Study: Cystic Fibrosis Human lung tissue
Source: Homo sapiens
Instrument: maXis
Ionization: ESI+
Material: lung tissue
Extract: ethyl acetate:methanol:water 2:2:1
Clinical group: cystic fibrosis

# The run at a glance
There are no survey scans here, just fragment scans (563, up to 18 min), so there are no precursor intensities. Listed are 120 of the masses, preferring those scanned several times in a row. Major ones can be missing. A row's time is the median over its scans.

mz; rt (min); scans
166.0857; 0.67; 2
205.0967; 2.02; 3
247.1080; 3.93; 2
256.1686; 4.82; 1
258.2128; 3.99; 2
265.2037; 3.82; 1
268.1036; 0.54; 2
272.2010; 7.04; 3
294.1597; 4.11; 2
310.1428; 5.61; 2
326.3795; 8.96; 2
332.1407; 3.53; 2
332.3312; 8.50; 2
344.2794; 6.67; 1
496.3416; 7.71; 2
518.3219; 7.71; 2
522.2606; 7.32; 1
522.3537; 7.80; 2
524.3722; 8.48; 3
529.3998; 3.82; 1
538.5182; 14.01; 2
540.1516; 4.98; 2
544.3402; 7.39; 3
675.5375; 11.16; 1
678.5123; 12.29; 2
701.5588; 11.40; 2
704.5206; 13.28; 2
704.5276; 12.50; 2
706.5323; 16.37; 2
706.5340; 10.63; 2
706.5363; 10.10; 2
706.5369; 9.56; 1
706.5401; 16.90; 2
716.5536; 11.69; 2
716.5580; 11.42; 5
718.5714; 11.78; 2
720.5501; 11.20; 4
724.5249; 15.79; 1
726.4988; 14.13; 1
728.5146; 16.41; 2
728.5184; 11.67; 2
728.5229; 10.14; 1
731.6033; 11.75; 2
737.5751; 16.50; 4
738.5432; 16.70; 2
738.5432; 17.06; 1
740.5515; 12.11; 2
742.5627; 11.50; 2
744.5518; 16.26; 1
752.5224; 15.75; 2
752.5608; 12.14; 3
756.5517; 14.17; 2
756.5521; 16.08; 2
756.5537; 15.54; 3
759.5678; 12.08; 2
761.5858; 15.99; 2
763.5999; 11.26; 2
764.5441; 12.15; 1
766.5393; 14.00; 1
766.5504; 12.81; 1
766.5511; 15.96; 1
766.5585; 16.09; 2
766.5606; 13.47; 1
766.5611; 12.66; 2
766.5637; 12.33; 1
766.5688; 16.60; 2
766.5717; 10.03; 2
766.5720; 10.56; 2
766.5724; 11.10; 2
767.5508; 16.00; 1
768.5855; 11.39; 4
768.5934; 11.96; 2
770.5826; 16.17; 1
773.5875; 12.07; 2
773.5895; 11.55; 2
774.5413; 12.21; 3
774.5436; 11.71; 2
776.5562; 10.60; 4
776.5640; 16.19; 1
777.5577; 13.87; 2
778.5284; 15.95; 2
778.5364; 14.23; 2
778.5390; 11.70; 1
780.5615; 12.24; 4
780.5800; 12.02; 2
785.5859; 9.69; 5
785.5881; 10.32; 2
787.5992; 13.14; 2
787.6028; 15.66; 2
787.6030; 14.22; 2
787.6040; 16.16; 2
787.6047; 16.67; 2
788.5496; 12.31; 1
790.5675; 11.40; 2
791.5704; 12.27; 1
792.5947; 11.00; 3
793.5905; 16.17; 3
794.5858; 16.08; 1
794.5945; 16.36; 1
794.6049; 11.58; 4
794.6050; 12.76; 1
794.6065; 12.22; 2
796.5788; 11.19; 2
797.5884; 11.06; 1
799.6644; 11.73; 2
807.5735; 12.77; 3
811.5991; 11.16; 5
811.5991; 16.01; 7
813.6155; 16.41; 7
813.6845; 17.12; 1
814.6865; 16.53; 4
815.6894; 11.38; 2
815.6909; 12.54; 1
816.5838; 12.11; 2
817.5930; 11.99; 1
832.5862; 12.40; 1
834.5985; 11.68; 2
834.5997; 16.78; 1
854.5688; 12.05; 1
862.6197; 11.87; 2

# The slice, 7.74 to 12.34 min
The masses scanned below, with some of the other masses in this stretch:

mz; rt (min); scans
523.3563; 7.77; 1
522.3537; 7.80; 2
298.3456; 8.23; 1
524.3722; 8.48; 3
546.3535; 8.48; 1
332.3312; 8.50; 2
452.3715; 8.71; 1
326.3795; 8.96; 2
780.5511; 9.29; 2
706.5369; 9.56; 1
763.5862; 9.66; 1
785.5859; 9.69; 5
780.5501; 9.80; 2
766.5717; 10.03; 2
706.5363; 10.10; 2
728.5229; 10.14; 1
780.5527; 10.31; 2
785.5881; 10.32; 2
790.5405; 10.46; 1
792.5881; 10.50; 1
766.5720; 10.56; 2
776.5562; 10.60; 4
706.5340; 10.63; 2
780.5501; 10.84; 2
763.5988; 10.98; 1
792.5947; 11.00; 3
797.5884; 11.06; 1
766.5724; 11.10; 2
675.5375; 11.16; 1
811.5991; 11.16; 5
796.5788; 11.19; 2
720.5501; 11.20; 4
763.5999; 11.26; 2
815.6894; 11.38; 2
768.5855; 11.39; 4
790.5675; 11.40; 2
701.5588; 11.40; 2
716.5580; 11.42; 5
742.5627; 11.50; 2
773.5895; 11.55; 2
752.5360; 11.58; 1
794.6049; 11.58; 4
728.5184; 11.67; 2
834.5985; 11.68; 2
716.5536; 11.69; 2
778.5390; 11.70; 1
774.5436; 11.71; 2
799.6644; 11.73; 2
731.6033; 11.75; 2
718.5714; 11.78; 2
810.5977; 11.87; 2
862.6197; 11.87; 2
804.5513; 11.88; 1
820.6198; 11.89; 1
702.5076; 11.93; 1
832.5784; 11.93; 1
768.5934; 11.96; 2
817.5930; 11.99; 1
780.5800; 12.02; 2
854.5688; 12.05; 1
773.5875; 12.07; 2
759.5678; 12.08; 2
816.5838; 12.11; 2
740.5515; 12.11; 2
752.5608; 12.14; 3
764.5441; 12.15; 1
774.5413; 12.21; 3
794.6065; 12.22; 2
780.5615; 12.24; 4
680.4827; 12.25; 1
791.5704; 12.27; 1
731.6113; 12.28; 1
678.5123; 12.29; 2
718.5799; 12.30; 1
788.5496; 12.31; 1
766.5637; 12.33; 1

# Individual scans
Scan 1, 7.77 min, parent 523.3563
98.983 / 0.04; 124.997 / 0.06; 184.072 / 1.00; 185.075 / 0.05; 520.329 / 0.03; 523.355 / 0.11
The ion is C26H53NO7P+. Likely class: Glycerophospholipids. The selected precursor is its M+1 isotope peak.

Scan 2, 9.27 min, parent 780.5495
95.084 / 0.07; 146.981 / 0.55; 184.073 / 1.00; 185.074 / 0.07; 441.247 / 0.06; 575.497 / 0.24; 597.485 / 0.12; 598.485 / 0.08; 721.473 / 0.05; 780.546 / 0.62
Ion formula probably C42H80NNaO8P+. Likely class: Glycerophospholipids.
Annotated peaks: 146.981: C2H5NaO4P+; 721.473: C39H71NaO8P+ loss of C3H9N; 780.546: C42H80NNaO8P+ (precursor)

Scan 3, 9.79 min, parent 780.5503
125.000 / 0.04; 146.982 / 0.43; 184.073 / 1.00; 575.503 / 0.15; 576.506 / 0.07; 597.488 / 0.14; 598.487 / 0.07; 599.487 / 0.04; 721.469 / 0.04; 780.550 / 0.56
Ion formula probably C42H80NNaO8P+. Likely class: Glycerophospholipids.
Annotated peaks: 146.982: C2H5NaO4P+; 598.487: C33H70NNaO4P+; 721.469: C39H71NaO8P+ loss of C3H9N; 780.550: C42H80NNaO8P+ (precursor)

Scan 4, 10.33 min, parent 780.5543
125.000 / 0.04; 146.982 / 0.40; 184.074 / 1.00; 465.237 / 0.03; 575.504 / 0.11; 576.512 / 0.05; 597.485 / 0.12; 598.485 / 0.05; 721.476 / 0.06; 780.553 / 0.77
Ion formula probably C42H80NNaO8P+. Likely class: Glycerophospholipids.
Annotated peaks: 721.476: C39H71NaO8P+ loss of C3H9N; 780.553: C42H80NNaO8P+ (precursor)

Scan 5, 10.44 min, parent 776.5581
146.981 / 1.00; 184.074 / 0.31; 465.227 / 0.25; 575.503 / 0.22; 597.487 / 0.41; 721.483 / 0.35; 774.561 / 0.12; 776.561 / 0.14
Ion formula probably C45H79NO7P+.

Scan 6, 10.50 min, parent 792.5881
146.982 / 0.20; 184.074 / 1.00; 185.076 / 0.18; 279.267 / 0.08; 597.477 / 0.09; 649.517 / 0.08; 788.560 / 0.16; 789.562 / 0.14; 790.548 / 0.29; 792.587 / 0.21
Likely formula C46H82NO7P ([M+H]+, ion C46H83NO7P+). Likely class: Glycerophospholipids.
Annotated peaks: 279.267: C19H35O+; 792.587: C46H83NO7P+ (precursor)

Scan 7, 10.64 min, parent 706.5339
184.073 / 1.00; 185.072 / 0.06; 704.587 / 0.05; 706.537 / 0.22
Probably PC 30:0, C38H76NO8P, as [M+H]+.

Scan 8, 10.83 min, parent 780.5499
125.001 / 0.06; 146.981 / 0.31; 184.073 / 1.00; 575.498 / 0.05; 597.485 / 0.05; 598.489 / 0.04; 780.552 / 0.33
Ion formula probably C42H80NNaO8P+. Likely class: Glycerophospholipids.
Annotated peaks: 146.981: C2H5NaO4P+; 780.552: C42H80NNaO8P+ (precursor)

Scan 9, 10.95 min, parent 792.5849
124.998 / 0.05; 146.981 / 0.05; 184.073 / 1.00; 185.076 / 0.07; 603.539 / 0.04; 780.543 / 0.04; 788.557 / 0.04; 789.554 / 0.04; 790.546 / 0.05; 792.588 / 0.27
Likely formula C42H82NO10P ([M+H]+, ion C42H83NO10P+). Likely class: Glycerophospholipids.

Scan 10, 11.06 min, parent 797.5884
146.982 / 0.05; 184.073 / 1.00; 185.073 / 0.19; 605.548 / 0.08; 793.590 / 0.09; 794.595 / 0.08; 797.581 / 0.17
Ion formula probably C45H83NO8P+.

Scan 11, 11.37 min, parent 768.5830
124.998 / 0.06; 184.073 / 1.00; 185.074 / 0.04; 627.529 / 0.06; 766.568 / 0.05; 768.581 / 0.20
[M+H]+ of PC O-36:4, C44H82NO7P.

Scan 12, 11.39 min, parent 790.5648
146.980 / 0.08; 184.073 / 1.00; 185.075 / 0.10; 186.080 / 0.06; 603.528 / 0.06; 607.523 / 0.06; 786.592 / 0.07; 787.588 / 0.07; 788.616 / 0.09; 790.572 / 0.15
Comes out with scan 11, and the two masses fit one molecule, C44H82NO7P, as [M+H]+ there and [M+Na]+ here. From this scan alone: Likely formula C42H80NO10P ([M+H]+, ion C42H81NO10P+).

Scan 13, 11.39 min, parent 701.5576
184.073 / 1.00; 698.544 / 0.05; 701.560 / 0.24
Likely formula C39H77N2O6P ([M+H]+, ion C39H78N2O6P+). A better scan would help confirm this.

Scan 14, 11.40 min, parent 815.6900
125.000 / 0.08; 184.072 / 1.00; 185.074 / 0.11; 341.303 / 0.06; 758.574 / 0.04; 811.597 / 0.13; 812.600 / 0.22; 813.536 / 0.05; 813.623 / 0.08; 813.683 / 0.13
Probably SM 42:2;O2, C47H93N2O6P, as [M+H]+. The selected precursor is its M+2 isotope peak.

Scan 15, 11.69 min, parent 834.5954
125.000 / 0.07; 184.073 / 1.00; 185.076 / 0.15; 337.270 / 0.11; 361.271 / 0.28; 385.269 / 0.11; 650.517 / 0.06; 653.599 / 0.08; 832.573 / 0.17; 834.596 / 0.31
Likely formula C48H84NO8P ([M+H]+, ion C48H85NO8P+).
Annotated peaks: 337.270: C21H37O3+; 361.271: C23H37O3+; 834.596: C48H85NO8P+ (precursor)

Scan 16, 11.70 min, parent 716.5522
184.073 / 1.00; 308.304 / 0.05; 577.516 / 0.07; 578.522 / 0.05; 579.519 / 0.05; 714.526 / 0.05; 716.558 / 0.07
Likely formula C40H78NO7P ([M+H]+, ion C40H79NO7P+). Likely class: Glycerophospholipids.
Annotated peaks: 577.516: C37H69O4+; 578.522: C33H73NO4P+; 716.558: C40H79NO7P+ (precursor)

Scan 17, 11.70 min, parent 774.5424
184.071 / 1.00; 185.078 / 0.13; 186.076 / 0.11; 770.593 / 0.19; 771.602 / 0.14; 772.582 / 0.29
Ion formula probably C45H77NO7P+. Likely class: Glycerophospholipids.

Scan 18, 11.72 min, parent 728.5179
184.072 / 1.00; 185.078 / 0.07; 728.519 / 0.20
Likely formula C40H74NO8P ([M+H]+, ion C40H75NO8P+). Likely class: Glycerophospholipids. A better scan would help confirm this.

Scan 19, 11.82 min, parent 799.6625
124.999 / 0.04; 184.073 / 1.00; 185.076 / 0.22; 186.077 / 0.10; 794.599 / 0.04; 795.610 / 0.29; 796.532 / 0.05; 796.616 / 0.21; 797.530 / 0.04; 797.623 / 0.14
Probably SM 41:2;O2, C46H91N2O6P, as [M+H]+.

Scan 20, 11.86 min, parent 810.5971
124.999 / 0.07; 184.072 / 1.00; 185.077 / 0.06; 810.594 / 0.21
Lipid: PC 38:4 (C46H84NO8P, [M+H]+).

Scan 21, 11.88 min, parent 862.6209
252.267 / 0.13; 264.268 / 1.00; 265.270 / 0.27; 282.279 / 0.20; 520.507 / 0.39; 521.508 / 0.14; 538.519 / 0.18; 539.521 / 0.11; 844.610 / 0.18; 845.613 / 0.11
C46H87NO13, seen as [M+H]+: Hex2Cer 18:1;O2/16:0. Class: dihexosylceramide.
Annotated peaks: 252.267: C17H34N+; 264.268: C18H34N+; 282.279: C18H36NO+; 520.507: C34H66NO2+; 538.519: C34H68NO3+

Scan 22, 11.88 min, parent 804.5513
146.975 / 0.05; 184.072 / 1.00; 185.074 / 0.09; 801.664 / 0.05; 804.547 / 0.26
Likely formula C46H78NO8P ([M+H]+, ion C46H79NO8P+).

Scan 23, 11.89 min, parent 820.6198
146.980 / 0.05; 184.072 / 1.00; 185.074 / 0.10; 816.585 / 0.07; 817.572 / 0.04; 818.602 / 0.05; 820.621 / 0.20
Likely formula C48H86NO7P ([M+H]+, ion C48H87NO7P+). A better scan would help confirm this.

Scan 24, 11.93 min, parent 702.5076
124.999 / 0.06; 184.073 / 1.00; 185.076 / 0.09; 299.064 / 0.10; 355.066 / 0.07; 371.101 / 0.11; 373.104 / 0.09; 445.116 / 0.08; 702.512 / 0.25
[M+H]+ of PC 30:2, C38H72NO8P (rule-based lipid annotation).
Annotated peaks: 299.064: C13H16O6P+; 702.512: C38H73NO8P+ (precursor)

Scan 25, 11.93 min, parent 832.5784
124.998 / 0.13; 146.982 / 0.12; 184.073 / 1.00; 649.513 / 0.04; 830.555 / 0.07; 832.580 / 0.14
Likely formula C48H82NO8P ([M+H]+, ion C48H83NO8P+).
Annotated peaks: 146.982: C4H4O4P+; 832.580: C48H83NO8P+ (precursor)

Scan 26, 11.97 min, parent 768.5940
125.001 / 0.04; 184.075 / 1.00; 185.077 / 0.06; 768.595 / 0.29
[M+H]+ of PC O-36:4, C44H82NO7P (rule-based lipid annotation).

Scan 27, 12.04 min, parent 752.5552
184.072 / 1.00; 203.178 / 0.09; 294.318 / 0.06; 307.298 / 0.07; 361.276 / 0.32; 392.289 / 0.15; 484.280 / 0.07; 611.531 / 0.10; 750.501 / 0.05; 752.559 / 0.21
The ion is C43H79NO7P+. Likely class: Glycerophospholipids.
Annotated peaks: 203.178: C15H23+; 307.298: C21H39O+; 484.280: C25H43NO6P+; 752.559: C43H79NO7P+ (precursor)

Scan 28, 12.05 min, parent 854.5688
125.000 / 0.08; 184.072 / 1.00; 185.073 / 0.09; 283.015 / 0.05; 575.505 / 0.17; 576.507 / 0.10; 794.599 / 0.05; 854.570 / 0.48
[M+H]+ of PC 42:10, C50H80NO8P (rule-based lipid annotation).
Annotated peaks: 283.015: C15H8O4P+; 575.505: C37H67O4+; 854.570: C50H81NO8P+ (precursor)

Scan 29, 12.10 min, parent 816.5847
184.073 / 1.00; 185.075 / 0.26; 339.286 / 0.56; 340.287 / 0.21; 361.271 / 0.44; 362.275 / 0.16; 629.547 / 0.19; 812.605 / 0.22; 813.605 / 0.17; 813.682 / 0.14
Ion formula probably C46H84NNaO7P+. Likely class: Glycerophospholipids. This ion alone may not settle the call.

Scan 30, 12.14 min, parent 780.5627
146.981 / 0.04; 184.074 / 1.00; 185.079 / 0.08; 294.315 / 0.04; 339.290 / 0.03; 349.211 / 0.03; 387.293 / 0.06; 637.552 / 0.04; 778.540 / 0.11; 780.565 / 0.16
Likely formula C44H78NO8P ([M+H]+, ion C44H79NO8P+). Likely class: Glycerophospholipids.
Annotated peaks: 637.552: C43H73O3+

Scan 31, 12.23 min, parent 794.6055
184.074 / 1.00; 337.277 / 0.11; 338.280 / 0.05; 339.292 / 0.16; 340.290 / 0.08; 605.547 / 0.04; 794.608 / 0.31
Lipid: PC O-38:5 (C46H84NO7P, [M+H]+).
Annotated peaks: 605.547: C39H73O4+; 794.608: C46H85NO7P+ (precursor)

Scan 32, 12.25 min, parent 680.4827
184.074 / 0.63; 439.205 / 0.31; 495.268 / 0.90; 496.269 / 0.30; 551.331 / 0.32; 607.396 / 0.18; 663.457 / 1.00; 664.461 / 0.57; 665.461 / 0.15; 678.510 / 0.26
The ion is C42H67NO4P+. Likely class: Organic phosphoric acids and derivatives.
Annotated peaks: 439.205: C26H32O4P+; 495.268: C30H40O4P+; 551.331: C34H48O4P+; 663.457: C42H64O4P+ loss of NH3

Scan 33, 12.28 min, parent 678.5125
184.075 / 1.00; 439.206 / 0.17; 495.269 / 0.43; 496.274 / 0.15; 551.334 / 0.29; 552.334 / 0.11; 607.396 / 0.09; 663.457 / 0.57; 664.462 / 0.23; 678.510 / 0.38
Probably PC 28:0, C36H72NO8P, as [M+H]+. Much of the strong signal is not assigned to this ion.

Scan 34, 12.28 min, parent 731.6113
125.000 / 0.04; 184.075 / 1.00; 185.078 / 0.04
The ion is C41H84N2O6P+. Likely class: Sphingolipids.

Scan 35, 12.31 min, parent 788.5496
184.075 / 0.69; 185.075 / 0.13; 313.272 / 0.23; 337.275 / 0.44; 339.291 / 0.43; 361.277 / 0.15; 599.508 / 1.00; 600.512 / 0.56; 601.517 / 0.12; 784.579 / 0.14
The ion is C42H79NO10P+. Likely class: Glycerophospholipids.
Annotated peaks: 313.272: C19H37O3+; 337.275: C21H37O3+

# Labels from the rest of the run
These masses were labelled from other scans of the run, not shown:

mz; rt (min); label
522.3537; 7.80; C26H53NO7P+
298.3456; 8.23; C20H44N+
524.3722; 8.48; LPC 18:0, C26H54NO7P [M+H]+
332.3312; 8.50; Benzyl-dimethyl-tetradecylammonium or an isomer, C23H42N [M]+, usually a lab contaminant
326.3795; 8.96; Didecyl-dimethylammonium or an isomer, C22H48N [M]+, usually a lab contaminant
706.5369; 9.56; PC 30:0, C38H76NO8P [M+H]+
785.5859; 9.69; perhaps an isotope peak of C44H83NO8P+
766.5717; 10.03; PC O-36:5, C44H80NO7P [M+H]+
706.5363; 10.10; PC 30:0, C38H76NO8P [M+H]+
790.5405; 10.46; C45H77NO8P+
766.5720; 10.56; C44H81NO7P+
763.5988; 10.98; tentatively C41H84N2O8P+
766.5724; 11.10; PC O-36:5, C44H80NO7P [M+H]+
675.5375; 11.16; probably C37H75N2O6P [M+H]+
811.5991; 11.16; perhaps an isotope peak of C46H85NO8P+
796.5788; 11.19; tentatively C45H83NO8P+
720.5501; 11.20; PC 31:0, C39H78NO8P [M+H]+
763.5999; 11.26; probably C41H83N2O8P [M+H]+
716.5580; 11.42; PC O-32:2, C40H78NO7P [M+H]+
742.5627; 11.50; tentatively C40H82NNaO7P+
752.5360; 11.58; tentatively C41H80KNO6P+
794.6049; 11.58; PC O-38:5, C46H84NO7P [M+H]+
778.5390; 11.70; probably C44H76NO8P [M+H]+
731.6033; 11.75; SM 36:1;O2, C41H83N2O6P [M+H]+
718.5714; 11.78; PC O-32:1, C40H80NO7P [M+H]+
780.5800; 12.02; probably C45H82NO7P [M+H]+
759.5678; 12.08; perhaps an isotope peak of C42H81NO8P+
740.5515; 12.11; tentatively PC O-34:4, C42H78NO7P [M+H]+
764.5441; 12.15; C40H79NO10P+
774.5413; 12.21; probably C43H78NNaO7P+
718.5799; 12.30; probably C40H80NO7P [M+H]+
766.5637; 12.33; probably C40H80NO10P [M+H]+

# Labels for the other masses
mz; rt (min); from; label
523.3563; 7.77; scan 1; perhaps an isotope peak of C26H53NO7P+
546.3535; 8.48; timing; probably [M+Na]+ of the molecule that gives 524.3722 (LPC 18:0)
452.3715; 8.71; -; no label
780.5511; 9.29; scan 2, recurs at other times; tentatively C42H80NNaO8P+ (perhaps background, or a peak's tail)
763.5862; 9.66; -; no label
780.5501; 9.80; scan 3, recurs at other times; tentatively C42H80NNaO8P+ (perhaps background, or a peak's tail)
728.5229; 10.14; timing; probably [M+Na]+ of the molecule that gives 706.5363 (PC 30:0)
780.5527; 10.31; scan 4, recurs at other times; tentatively C42H80NNaO8P+ (perhaps background, or a peak's tail)
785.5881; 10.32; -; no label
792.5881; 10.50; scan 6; probably C46H82NO7P [M+H]+
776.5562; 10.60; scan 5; tentatively C45H79NO7P+
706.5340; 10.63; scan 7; likely PC 30:0, C38H76NO8P [M+H]+
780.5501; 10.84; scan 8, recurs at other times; tentatively C42H80NNaO8P+ (perhaps background, or a peak's tail)
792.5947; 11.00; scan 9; probably C42H82NO10P [M+H]+
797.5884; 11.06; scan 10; perhaps an isotope peak of C45H83NO8P+
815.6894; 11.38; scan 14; perhaps an isotope peak of C47H94N2O6P+
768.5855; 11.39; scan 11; PC O-36:4, C44H82NO7P [M+H]+
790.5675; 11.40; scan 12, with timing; probably C42H80NO10P [M+H]+, though it may just be [M+Na]+ of the molecule that gives 768.5855 (PC O-36:4)
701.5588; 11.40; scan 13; probably C39H77N2O6P [M+H]+
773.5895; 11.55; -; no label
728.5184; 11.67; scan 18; probably C40H74NO8P [M+H]+
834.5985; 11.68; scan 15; probably C48H84NO8P [M+H]+
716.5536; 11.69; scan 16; probably C40H78NO7P [M+H]+
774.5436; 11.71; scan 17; tentatively C45H77NO7P+
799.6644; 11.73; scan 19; likely SM 41:2;O2, C46H91N2O6P [M+H]+
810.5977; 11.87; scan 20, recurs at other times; PC 38:4, C46H84NO8P [M+H]+ (perhaps background, or a peak's tail)
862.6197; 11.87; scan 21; putatively Hex2Cer 18:1;O2/16:0, C46H87NO13 [M+H]+
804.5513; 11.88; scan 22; probably C46H78NO8P [M+H]+
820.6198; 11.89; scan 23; probably C48H86NO7P [M+H]+
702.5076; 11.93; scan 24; PC 30:2, C38H72NO8P [M+H]+
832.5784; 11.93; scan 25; probably C48H82NO8P [M+H]+
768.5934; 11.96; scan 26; PC O-36:4, C44H82NO7P [M+H]+
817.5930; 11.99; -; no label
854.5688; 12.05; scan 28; PC 42:10, C50H80NO8P [M+H]+
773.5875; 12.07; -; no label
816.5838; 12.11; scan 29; tentatively C46H84NNaO7P+
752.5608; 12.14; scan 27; C43H79NO7P+
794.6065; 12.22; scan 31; PC O-38:5, C46H84NO7P [M+H]+
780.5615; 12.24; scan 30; probably C44H78NO8P [M+H]+
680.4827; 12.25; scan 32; C42H67NO4P+
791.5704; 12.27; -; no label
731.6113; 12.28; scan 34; C41H84N2O6P+
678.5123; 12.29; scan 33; likely PC 28:0, C36H72NO8P [M+H]+ (the spectrum may be mixed)
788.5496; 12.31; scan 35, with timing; C42H79NO10P+, though it may just be [M+Na]+ of the molecule that gives 766.5637 (C40H80NO10P)

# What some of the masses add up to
- At 8.48 min, 2 masses probably come from one molecule, LPC 18:0 (C26H54NO7P): 524.3722 [M+H]+ and 546.3535 [M+Na]+.
- At 10.10 min, 2 masses probably come from one molecule, PC 30:0 (C38H76NO8P): 706.5363 [M+H]+ and 728.5229 [M+Na]+.